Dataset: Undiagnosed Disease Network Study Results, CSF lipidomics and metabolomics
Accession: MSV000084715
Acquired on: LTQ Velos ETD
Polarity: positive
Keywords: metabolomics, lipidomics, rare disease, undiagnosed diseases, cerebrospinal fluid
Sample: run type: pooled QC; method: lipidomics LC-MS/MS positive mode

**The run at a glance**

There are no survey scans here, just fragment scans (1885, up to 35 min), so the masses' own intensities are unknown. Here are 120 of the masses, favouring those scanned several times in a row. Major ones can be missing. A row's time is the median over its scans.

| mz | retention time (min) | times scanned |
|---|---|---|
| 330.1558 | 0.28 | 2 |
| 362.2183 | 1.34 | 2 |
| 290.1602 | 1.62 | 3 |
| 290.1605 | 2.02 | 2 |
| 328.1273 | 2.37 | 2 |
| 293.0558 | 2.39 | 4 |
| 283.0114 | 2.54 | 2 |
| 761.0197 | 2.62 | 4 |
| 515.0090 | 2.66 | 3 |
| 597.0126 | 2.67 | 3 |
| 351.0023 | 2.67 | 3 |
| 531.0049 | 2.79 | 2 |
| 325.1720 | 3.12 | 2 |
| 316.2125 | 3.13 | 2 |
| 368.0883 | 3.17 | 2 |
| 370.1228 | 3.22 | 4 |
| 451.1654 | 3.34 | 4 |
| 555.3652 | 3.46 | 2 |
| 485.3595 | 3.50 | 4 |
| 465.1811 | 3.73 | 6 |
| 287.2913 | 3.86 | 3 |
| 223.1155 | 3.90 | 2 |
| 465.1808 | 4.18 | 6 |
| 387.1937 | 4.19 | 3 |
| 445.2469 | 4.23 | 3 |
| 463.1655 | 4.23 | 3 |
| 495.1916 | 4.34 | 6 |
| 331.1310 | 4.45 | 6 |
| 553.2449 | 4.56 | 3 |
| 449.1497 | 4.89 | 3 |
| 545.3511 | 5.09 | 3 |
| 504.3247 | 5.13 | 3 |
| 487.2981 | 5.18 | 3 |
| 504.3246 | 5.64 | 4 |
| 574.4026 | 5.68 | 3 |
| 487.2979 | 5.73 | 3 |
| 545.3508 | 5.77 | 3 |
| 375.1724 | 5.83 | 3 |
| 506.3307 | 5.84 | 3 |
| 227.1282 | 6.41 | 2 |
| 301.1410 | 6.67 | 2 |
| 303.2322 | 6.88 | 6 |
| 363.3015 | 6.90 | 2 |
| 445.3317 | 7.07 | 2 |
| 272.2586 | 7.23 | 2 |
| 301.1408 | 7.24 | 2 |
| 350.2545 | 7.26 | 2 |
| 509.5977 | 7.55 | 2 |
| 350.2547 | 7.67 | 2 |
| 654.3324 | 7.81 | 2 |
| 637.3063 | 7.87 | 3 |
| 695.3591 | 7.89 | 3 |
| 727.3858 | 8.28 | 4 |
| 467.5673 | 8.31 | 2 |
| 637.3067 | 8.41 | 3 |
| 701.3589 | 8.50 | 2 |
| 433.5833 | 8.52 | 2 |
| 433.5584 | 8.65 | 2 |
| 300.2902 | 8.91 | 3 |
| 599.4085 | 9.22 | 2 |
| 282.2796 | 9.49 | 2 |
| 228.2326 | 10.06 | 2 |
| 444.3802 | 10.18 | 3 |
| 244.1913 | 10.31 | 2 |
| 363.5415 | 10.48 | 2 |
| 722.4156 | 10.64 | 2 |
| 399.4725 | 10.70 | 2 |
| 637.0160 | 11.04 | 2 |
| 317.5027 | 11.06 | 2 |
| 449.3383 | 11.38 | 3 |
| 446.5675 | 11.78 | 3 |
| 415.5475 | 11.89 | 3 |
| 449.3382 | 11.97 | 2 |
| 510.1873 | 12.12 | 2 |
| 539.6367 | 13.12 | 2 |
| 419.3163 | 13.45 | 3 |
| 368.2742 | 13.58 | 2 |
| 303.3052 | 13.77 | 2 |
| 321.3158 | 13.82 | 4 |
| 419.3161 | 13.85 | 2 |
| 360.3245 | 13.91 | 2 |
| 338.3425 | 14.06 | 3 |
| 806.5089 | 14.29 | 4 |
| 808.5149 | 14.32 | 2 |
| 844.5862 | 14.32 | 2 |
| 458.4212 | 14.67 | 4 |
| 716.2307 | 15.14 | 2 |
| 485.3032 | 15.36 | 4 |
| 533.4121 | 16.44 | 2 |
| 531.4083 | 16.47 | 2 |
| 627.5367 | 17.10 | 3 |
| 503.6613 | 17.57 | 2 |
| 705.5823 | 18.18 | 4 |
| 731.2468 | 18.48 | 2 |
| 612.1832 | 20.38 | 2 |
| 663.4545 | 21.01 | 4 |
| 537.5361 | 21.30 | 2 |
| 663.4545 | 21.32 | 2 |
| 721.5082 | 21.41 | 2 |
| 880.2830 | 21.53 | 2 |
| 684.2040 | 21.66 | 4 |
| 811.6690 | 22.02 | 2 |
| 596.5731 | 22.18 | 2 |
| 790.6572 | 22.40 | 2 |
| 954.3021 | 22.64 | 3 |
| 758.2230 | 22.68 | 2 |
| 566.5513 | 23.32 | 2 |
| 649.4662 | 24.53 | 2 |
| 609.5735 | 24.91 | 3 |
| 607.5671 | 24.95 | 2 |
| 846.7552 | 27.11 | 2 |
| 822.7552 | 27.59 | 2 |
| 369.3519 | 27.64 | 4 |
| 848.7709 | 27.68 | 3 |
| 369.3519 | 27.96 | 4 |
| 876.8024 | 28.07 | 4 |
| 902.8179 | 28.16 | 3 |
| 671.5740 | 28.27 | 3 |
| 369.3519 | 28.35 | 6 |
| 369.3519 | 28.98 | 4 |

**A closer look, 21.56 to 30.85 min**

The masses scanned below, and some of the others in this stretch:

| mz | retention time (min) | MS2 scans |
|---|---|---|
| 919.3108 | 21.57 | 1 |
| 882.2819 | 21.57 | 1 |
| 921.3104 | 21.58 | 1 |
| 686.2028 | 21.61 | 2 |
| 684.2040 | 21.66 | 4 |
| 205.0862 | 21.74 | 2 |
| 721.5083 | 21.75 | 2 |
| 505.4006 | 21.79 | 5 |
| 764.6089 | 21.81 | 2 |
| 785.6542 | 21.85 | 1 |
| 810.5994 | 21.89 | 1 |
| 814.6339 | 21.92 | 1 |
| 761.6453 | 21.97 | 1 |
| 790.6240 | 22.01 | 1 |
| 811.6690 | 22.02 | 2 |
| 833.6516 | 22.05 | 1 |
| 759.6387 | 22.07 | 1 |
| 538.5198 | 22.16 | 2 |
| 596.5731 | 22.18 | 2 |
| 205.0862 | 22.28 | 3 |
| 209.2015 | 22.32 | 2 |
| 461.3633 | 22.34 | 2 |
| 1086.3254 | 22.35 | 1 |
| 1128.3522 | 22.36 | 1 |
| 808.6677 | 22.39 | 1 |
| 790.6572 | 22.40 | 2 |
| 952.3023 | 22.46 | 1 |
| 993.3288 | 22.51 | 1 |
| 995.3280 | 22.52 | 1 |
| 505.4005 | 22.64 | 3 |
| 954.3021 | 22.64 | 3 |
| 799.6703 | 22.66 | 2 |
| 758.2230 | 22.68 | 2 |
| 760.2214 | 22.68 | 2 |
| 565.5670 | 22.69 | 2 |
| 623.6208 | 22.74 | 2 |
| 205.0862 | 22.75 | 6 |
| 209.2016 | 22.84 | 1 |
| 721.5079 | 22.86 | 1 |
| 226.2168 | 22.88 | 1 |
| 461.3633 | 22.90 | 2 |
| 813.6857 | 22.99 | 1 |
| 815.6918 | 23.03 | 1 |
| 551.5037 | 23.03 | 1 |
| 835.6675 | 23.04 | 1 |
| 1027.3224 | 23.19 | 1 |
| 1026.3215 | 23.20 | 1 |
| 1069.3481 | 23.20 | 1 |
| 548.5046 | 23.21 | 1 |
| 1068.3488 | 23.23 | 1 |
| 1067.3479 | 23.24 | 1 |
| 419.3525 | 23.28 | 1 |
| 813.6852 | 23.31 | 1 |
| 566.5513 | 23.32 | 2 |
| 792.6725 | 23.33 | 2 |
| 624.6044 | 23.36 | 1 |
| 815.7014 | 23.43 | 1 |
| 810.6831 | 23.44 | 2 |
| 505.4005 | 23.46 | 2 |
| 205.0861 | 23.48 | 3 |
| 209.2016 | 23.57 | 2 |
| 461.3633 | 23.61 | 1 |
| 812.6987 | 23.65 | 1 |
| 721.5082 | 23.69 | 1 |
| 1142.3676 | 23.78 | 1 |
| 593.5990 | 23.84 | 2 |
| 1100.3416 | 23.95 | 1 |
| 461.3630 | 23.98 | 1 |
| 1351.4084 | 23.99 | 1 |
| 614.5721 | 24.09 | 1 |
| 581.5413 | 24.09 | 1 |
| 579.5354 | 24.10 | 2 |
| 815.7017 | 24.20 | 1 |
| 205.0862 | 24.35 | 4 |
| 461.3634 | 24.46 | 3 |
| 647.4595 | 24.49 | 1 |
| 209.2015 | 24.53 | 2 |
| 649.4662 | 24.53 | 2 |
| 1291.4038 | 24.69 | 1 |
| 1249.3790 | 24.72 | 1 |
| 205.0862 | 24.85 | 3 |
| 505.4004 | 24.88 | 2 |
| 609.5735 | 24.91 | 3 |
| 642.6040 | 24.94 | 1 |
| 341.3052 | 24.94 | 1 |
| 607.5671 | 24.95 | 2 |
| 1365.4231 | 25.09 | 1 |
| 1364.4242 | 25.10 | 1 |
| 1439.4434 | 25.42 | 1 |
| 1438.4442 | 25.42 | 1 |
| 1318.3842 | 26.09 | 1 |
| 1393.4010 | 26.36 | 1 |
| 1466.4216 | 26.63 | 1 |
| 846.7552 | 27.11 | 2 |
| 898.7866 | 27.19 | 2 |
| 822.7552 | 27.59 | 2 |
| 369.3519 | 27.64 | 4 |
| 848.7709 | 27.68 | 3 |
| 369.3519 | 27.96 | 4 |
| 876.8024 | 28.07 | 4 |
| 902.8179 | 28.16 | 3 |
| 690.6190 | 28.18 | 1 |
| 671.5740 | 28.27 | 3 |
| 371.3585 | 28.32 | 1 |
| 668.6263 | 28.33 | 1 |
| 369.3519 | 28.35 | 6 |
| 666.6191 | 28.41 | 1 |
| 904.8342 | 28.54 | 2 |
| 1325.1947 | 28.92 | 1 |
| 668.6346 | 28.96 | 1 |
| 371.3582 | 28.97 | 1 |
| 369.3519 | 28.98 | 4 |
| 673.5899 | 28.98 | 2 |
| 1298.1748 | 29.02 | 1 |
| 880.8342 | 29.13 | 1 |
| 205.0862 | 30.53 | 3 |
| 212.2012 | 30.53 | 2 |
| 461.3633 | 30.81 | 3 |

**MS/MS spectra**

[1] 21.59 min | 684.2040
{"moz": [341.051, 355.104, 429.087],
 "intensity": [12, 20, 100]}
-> Reads as siloxane background ion. This scan alone may not settle the call.

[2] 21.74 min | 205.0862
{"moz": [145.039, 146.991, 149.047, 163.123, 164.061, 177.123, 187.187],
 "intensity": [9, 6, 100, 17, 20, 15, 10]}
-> Ion formula probably C12H13O3+. This scan alone may not settle the call. Some main peaks are unassigned, so the spectrum may be mixed.

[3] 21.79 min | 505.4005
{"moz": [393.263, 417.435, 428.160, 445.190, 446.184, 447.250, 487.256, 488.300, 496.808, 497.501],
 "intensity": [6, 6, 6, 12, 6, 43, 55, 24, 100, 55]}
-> Ion formula probably C30H53N2O4+. This scan alone may not settle the call. Some main peaks are unassigned, so the spectrum may be mixed.

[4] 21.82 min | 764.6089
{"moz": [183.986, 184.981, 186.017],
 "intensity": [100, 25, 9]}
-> Ion formula probably C42H85NO8P+. The selected precursor is its M+2 isotope peak.

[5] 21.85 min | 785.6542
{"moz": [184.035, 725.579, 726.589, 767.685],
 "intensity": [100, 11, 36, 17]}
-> Ion formula probably C45H90N2O6P+. This scan alone may not settle the call.

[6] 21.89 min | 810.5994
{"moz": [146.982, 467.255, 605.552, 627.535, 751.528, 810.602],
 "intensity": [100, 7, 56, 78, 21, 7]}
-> Composition C44H86NNaO8P+; not identified further. This scan alone may not settle the call.
Peak assignments: 146.982 C2H5NaO4P+ | 467.255 C23H41NaO6P+ | 605.552 C39H73O4+ | 751.528 C41H77NaO8P+ (C3H9N lost) | 810.602 C44H86NNaO8P+ (precursor)

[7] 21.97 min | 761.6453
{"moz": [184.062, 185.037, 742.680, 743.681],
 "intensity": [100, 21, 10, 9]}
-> Ion formula probably C43H88N2O6P+. The selected precursor is its M+2 isotope peak.

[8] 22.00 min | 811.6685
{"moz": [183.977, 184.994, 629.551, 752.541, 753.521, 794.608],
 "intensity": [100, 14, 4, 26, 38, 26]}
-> Ion formula probably C47H92N2O6P+. This scan alone may not settle the call. Some main peaks are unassigned, so the spectrum may be mixed.

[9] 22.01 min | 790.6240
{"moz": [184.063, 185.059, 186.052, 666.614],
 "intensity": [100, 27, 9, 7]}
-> Ion formula probably C44H87NO8P+. The selected precursor is its M+2 isotope peak.

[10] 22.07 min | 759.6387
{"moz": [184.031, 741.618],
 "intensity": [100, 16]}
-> Likely the lipid PE-Cer 41:1;O2 (C43H87N2O6P, [M+H]+).

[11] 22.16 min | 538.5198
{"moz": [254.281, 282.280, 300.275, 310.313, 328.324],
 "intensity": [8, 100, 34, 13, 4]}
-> Tentatively the lipid Cer 34:1;O2 (C34H67NO3, [M+H]+).
Peak assignments: 282.280 C18H36NO+

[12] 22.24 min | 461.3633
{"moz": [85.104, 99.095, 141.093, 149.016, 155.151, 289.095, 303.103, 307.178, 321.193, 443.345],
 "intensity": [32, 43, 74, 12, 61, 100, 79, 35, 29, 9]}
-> Composition C29H49O4+; not identified further. This scan alone may not settle the call. Some main peaks are unassigned, so the spectrum may be mixed.

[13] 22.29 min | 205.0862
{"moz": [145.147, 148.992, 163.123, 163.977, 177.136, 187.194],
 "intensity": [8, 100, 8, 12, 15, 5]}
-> Ion formula probably C12H13O3+. This scan alone may not settle the call. Some main peaks are unassigned, so the spectrum may be mixed.

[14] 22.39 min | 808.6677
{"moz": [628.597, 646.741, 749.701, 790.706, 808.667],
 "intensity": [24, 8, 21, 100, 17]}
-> Composition C48H90NO8+; not identified further. This scan alone may not settle the call. Some main peaks are unassigned, so the spectrum may be mixed.

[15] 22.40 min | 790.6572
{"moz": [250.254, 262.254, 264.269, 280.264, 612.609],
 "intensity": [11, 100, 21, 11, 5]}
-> Tentatively the lipid HexCer 42:3;O2 (C48H89NO8, [M+H-H2O]+).
Peak assignments: 250.254 C17H32N+ | 262.254 C18H32N+ | 264.269 C18H34N+ | 280.264 C18H34NO+ | 612.609 C42H78NO+

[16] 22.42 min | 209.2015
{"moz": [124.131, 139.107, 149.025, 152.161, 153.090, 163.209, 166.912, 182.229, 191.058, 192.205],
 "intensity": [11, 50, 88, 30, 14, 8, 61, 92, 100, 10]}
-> Composition C13H25N2+; not identified further. This scan alone may not settle the call. Some main peaks are unassigned, so the spectrum may be mixed.

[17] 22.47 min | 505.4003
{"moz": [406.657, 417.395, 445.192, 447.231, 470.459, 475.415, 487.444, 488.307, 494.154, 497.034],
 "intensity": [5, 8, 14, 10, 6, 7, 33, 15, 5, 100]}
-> Ion formula probably C30H53N2O4+. This scan alone may not settle the call. Some main peaks are unassigned, so the spectrum may be mixed.

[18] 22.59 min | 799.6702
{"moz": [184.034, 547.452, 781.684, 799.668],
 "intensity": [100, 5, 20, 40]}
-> Composition C46H92N2O6P+; not identified further. This scan alone may not settle the call. Some main peaks are unassigned, so the spectrum may be mixed.

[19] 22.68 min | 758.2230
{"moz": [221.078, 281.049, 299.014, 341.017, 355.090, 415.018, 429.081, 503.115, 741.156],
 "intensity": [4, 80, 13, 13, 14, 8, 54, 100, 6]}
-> Reads as siloxane background ion. This scan alone may not settle the call.

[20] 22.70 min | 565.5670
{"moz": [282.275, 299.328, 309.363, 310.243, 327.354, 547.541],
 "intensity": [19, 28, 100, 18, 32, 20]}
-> Composition C36H73N2O2+; not identified further. This scan alone may not settle the call. Some main peaks are unassigned, so the spectrum may be mixed.

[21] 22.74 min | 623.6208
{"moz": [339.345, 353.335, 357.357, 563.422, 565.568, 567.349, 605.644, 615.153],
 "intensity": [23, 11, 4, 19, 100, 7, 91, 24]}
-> Reads as inorganic or metal-containing ion. This scan alone may not settle the call.

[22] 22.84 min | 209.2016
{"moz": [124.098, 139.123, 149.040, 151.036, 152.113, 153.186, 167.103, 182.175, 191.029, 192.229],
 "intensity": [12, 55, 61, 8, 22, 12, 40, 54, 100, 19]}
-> Composition C13H25N2+; not identified further. This scan alone may not settle the call. Some main peaks are unassigned, so the spectrum may be mixed.

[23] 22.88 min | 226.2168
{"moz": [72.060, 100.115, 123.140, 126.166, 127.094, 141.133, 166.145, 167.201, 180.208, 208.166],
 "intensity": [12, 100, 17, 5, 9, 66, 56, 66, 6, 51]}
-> Ion formula probably C14H28NO+. This scan alone may not settle the call. Some main peaks are unassigned, so the spectrum may be mixed.

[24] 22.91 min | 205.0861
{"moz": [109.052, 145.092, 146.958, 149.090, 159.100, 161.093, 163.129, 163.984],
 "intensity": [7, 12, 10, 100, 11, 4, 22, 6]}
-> Ion formula probably C12H13O3+. This scan alone may not settle the call. Some main peaks are unassigned, so the spectrum may be mixed.

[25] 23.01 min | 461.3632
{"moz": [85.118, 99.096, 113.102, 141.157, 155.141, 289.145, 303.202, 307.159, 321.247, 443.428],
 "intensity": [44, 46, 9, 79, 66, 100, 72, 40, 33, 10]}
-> Composition C29H49O4+; not identified further. This scan alone may not settle the call. Some main peaks are unassigned, so the spectrum may be mixed.

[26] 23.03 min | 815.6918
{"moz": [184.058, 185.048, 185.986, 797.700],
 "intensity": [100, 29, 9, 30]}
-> Ion formula probably C47H94N2O6P+. The selected precursor is its M+2 isotope peak.

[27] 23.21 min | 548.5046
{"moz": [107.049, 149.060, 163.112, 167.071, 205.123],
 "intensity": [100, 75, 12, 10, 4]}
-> Likely Irganox 1076, CCCCCCCCCCCCCCCCCCOC(=O)CCc1cc(C(C)(C)C)c(O)c(C(C)(C)C)c1 or a close isomer (C35H62O3, [M+NH4]+). Likely class: Fatty Acyls.
Peak assignments: 107.049 C7H7O+ | 149.060 C9H9O2+ | 163.112 C11H15O+ | 167.071 C9H11O3+ | 205.123 C13H17O2+

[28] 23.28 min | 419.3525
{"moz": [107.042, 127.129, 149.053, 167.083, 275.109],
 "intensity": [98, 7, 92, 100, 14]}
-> Ion formula probably C27H47O3+. This scan alone may not settle the call. Some main peaks are unassigned, so the spectrum may be mixed.

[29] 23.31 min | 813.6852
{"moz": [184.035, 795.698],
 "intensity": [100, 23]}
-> Ion formula probably C47H94N2O6P+.

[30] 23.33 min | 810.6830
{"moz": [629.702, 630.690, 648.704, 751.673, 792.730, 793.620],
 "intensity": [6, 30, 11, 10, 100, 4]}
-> Ion formula probably C48H92NO8+. Some main peaks are unassigned, so the spectrum may be mixed.

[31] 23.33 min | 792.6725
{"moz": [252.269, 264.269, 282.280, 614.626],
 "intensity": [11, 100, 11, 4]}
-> Likely the lipid HexCer 42:2;O2 (C48H91NO8, [M+H-H2O]+).
Peak assignments: 252.269 C17H34N+ | 264.269 C18H34N+ | 282.280 C18H36NO+ | 614.626 C42H80NO+

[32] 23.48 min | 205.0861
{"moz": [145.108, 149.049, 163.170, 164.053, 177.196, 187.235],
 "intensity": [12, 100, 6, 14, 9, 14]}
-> Composition C12H13O3+; not identified further. This scan alone may not settle the call. Some main peaks are unassigned, so the spectrum may be mixed.

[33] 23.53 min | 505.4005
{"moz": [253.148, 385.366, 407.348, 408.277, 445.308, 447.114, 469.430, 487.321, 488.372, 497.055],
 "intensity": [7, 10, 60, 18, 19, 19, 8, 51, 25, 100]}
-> Ion formula probably C30H53N2O4+.

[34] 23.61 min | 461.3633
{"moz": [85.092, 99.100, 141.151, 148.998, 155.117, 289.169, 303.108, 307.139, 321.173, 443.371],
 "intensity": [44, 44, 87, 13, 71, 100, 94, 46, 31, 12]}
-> Composition C29H49O4+; not identified further. This scan alone may not settle the call. Some main peaks are unassigned, so the spectrum may be mixed.

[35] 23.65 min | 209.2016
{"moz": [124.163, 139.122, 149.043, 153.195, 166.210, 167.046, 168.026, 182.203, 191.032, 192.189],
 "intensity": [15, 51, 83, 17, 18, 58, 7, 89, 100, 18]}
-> Composition C13H25N2+; not identified further. This scan alone may not settle the call. Some main peaks are unassigned, so the spectrum may be mixed.

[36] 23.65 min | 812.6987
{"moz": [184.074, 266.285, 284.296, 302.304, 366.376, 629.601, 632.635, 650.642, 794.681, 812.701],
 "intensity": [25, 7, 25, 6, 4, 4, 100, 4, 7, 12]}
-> Tentatively the lipid HexCer 42:1;O2 (C48H93NO8, [M+H]+).
Peak assignments: 266.285 C18H36N+ | 284.296 C18H38NO+ | 632.635 C42H82NO2+ | 812.701 C48H94NO8+ (precursor)

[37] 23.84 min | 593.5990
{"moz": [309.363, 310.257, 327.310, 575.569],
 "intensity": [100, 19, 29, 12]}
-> Ion formula probably C38H77N2O2+. This scan alone may not settle the call. Some main peaks are unassigned, so the spectrum may be mixed.

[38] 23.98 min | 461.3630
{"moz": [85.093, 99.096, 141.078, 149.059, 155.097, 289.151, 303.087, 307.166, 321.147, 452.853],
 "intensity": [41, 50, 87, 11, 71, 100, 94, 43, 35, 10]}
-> Composition C29H49O4+; not identified further. This scan alone may not settle the call. Some main peaks are unassigned, so the spectrum may be mixed.

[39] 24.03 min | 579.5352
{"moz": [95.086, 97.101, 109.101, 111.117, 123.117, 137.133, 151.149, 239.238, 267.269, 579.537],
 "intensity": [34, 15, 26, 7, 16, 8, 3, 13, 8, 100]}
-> Ion formula probably C37H71O4+.
Peak assignments: 95.086 C7H11+ | 97.101 C7H13+ | 109.101 C8H13+ | 111.117 C8H15+ | 123.117 C9H15+ | 137.133 C10H17+ | 151.149 C11H19+ | 239.238 C16H31O+ | 267.269 C18H35O+ | 579.537 C37H71O4+ (precursor)

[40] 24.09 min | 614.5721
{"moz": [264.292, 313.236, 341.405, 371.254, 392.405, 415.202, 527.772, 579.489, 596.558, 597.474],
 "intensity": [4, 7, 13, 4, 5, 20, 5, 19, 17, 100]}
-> Ion formula probably C37H76NO5+.

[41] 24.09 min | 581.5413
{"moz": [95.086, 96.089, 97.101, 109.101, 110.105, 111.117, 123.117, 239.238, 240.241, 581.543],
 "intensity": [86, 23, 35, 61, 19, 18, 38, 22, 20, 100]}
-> By mass alone: 123.117 C9H15+, 111.117 C8H15+, 109.101 C8H13+, 97.101 C7H13+, 95.086 C7H11+. Ranked ion formulas (unconfirmed): C39H69N2O+, score 0.12.

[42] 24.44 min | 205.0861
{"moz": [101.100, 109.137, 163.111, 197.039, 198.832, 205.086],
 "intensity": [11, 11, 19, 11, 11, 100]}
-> Ion formula probably C12H13O3+.

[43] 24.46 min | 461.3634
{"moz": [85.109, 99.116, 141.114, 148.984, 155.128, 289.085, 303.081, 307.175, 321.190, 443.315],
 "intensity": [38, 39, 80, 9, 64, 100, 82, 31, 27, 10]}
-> Ion formula probably C29H49O4+. This scan alone may not settle the call. Some main peaks are unassigned, so the spectrum may be mixed.

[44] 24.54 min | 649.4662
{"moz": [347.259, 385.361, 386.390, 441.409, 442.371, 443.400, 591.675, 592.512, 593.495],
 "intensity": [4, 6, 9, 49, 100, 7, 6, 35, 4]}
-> Ion formula probably C42H64O3P+. The selected precursor is its M+2 isotope peak.

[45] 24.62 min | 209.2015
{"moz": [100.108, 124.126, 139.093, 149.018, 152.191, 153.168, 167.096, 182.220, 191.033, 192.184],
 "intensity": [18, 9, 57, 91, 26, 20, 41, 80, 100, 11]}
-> Composition C13H25N2+; not identified further. This scan alone may not settle the call. Some main peaks are unassigned, so the spectrum may be mixed.

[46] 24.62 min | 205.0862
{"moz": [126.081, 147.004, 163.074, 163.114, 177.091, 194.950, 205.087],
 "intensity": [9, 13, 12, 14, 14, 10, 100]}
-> Ion formula probably C12H13O3+. This scan alone may not settle the call.

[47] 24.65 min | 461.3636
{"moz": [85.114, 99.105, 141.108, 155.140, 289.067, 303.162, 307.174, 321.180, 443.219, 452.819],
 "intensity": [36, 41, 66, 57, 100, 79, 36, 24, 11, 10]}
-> Composition C29H49O4+; not identified further. This scan alone may not settle the call. Some main peaks are unassigned, so the spectrum may be mixed.

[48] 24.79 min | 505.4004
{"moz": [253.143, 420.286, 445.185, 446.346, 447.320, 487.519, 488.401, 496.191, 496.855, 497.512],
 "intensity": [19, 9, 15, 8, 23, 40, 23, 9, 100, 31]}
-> Ion formula probably C30H53N2O4+. This scan alone may not settle the call.

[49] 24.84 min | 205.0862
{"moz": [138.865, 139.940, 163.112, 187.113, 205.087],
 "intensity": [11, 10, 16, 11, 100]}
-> Ion formula probably C12H13O3+.

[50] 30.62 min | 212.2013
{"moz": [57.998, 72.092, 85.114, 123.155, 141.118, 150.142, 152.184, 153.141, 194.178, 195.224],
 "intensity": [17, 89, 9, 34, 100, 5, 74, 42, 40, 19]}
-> Ion formula probably C13H26NO+. This scan alone may not settle the call. Some main peaks are unassigned, so the spectrum may be mixed.

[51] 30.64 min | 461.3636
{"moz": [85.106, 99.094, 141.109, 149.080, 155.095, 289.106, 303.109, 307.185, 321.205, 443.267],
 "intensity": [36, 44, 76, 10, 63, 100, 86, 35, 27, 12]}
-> Ion formula probably C29H49O4+. This ion alone may not settle the call. Some main peaks are unassigned, so the spectrum may be mixed.

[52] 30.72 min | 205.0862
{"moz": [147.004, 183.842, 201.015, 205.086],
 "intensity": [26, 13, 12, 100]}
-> Ion formula probably C12H13O3+.

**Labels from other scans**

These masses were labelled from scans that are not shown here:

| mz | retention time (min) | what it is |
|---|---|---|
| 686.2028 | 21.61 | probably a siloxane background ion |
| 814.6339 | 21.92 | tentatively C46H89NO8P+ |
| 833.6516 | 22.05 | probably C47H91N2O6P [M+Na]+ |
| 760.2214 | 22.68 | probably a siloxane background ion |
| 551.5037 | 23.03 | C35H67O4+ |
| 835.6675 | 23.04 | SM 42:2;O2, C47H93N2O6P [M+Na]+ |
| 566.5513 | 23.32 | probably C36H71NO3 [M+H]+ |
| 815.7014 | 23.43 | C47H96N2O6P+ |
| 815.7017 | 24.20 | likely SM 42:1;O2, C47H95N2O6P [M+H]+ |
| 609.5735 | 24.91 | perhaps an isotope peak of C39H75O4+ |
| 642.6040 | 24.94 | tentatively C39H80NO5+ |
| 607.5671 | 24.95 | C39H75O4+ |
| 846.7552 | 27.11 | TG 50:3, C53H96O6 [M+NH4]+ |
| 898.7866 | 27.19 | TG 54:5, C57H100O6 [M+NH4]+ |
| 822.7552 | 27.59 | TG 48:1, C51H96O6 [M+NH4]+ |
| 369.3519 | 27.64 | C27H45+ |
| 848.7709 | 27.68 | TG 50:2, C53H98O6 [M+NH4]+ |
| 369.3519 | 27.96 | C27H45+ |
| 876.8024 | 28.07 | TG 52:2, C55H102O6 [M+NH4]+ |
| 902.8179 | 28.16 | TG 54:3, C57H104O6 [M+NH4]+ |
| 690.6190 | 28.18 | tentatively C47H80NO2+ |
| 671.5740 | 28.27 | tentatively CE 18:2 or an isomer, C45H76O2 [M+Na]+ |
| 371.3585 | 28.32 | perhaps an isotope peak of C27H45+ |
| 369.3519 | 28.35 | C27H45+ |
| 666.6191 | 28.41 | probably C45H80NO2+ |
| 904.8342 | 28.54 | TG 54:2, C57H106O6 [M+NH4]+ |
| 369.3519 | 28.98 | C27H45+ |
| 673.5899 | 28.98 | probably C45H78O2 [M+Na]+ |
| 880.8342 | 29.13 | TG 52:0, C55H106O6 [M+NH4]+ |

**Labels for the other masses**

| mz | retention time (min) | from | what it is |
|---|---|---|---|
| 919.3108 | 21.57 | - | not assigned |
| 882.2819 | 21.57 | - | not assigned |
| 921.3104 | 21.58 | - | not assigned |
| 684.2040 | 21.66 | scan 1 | probably a siloxane background ion |
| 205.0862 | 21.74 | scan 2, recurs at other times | tentatively C12H13O3+ (the spectrum may be mixed) (perhaps background, or a peak's tail) |
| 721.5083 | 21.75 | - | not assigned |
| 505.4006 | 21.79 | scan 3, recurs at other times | tentatively C30H53N2O4+ (the spectrum may be mixed) (perhaps background, or a peak's tail) |
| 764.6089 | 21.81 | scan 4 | perhaps an isotope peak of C42H85NO8P+ |
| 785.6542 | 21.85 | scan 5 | tentatively C45H90N2O6P+ |
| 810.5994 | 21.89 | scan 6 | probably C44H86NNaO8P+ |
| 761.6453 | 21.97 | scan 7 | perhaps an isotope peak of C43H88N2O6P+ |
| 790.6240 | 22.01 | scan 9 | perhaps an isotope peak of C44H87NO8P+ |
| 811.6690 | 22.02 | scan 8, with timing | probably [M+H]+ of the molecule that gives 833.6516 (C47H91N2O6P) |
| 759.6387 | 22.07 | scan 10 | likely PE-Cer 41:1;O2, C43H87N2O6P [M+H]+ |
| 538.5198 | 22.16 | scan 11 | tentatively Cer 34:1;O2, C34H67NO3 [M+H]+ |
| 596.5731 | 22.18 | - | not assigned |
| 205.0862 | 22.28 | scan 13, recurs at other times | tentatively C12H13O3+ (the spectrum may be mixed) (perhaps background, or a peak's tail) |
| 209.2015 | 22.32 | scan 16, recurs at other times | probably C13H25N2+ (the spectrum may be mixed) (perhaps background, or a peak's tail) |
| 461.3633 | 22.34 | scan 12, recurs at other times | probably C29H49O4+ (the spectrum may be mixed) (perhaps background, or a peak's tail) |
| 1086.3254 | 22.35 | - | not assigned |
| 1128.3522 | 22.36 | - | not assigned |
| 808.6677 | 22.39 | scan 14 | probably C48H90NO8+ (the spectrum may be mixed) |
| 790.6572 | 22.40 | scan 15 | tentatively HexCer 42:3;O2, C48H89NO8 [M+H-H2O]+ |
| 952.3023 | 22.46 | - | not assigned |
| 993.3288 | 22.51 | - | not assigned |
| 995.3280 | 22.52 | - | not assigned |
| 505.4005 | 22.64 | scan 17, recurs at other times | tentatively C30H53N2O4+ (the spectrum may be mixed) (perhaps background, or a peak's tail) |
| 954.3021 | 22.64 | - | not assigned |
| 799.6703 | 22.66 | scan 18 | probably C46H92N2O6P+ (the spectrum may be mixed) |
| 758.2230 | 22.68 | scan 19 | probably a siloxane background ion |
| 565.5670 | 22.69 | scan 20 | probably C36H73N2O2+ (the spectrum may be mixed) |
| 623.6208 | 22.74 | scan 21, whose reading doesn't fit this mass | not assigned |
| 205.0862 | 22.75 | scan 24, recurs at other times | tentatively C12H13O3+ (the spectrum may be mixed) (perhaps background, or a peak's tail) |
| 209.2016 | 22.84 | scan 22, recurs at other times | probably C13H25N2+ (the spectrum may be mixed) (perhaps background, or a peak's tail) |
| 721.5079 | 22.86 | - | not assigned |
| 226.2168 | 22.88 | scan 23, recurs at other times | tentatively C14H28NO+ (the spectrum may be mixed) (perhaps background, or a peak's tail) |
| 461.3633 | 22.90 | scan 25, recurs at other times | probably C29H49O4+ (the spectrum may be mixed) (perhaps background, or a peak's tail) |
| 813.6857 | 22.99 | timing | probably [M+H]+ of the molecule that gives 835.6675 (SM 42:2;O2) |
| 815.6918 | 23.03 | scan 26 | perhaps an isotope peak of C47H94N2O6P+ |
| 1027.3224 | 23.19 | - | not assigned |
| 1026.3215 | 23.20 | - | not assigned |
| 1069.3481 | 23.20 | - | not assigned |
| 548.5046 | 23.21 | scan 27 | likely Irganox 1076 or an isomer, C35H62O3 [M+NH4]+, usually a lab contaminant |
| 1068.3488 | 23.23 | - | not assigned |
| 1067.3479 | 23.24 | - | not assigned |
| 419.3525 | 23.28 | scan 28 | tentatively C27H47O3+ (the spectrum may be mixed) |
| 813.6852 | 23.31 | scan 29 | tentatively C47H94N2O6P+ |
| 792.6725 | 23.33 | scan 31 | likely HexCer 42:2;O2, C48H91NO8 [M+H-H2O]+ |
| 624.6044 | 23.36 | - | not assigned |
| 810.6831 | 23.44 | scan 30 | tentatively C48H92NO8+ (the spectrum may be mixed) |
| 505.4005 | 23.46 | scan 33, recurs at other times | tentatively C30H53N2O4+ (perhaps background, or a peak's tail) |
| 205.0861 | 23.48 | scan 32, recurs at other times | probably C12H13O3+ (the spectrum may be mixed) (perhaps background, or a peak's tail) |
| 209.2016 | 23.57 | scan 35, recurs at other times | probably C13H25N2+ (the spectrum may be mixed) (perhaps background, or a peak's tail) |
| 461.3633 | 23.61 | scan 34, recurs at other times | probably C29H49O4+ (the spectrum may be mixed) (perhaps background, or a peak's tail) |
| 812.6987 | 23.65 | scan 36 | tentatively HexCer 42:1;O2, C48H93NO8 [M+H]+ |
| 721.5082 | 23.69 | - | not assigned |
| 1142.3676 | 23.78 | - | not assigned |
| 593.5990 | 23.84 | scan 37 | tentatively C38H77N2O2+ (the spectrum may be mixed) |
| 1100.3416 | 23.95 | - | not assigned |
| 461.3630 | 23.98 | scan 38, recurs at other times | probably C29H49O4+ (the spectrum may be mixed) (perhaps background, or a peak's tail) |
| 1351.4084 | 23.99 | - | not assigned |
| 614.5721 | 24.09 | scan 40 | tentatively C37H76NO5+ |
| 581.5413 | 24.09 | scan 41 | not assigned |
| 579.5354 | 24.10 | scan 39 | tentatively C37H71O4+ |
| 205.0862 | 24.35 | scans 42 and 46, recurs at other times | tentatively C12H13O3+ (perhaps background, or a peak's tail) |
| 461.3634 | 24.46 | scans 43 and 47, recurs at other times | tentatively C29H49O4+ (the spectrum may be mixed) (perhaps background, or a peak's tail) |
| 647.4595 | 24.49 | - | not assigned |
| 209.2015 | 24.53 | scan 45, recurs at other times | probably C13H25N2+ (the spectrum may be mixed) (perhaps background, or a peak's tail) |
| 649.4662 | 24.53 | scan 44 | perhaps an isotope peak of C42H64O3P+ |
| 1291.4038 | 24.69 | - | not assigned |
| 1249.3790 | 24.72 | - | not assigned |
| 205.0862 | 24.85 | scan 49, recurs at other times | tentatively C12H13O3+ (perhaps background, or a peak's tail) |
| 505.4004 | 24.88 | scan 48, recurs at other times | tentatively C30H53N2O4+ (perhaps background, or a peak's tail) |
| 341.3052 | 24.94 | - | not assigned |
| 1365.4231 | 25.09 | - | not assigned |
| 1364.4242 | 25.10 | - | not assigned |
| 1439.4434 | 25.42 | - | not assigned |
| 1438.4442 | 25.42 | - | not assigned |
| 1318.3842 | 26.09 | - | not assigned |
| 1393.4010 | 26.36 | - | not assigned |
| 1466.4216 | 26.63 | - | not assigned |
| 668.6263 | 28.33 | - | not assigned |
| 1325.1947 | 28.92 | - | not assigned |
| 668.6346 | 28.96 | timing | probably [M+NH4]+ of the molecule that gives 673.5899 (C45H78O2) |
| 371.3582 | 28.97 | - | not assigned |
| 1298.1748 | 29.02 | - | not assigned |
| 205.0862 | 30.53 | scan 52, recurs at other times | tentatively C12H13O3+ (perhaps background, or a peak's tail) |
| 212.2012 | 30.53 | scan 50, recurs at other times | tentatively C13H26NO+ (the spectrum may be mixed) (perhaps background, or a peak's tail) |
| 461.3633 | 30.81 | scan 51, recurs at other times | tentatively C29H49O4+ (the spectrum may be mixed) (perhaps background, or a peak's tail) |

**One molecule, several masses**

- At 22.05 min, 2 masses probably come from one molecule, C47H91N2O6P: 833.6516 [M+Na]+ and 811.6690 [M+H]+.
- At 23.04 min, 2 masses probably come from one molecule, SM 42:2;O2 (C47H93N2O6P): 835.6675 [M+Na]+ and 813.6857 [M+H]+.
- At 28.98 min, 2 masses probably come from one molecule, C45H78O2: 673.5899 [M+Na]+ and 668.6346 [M+NH4]+.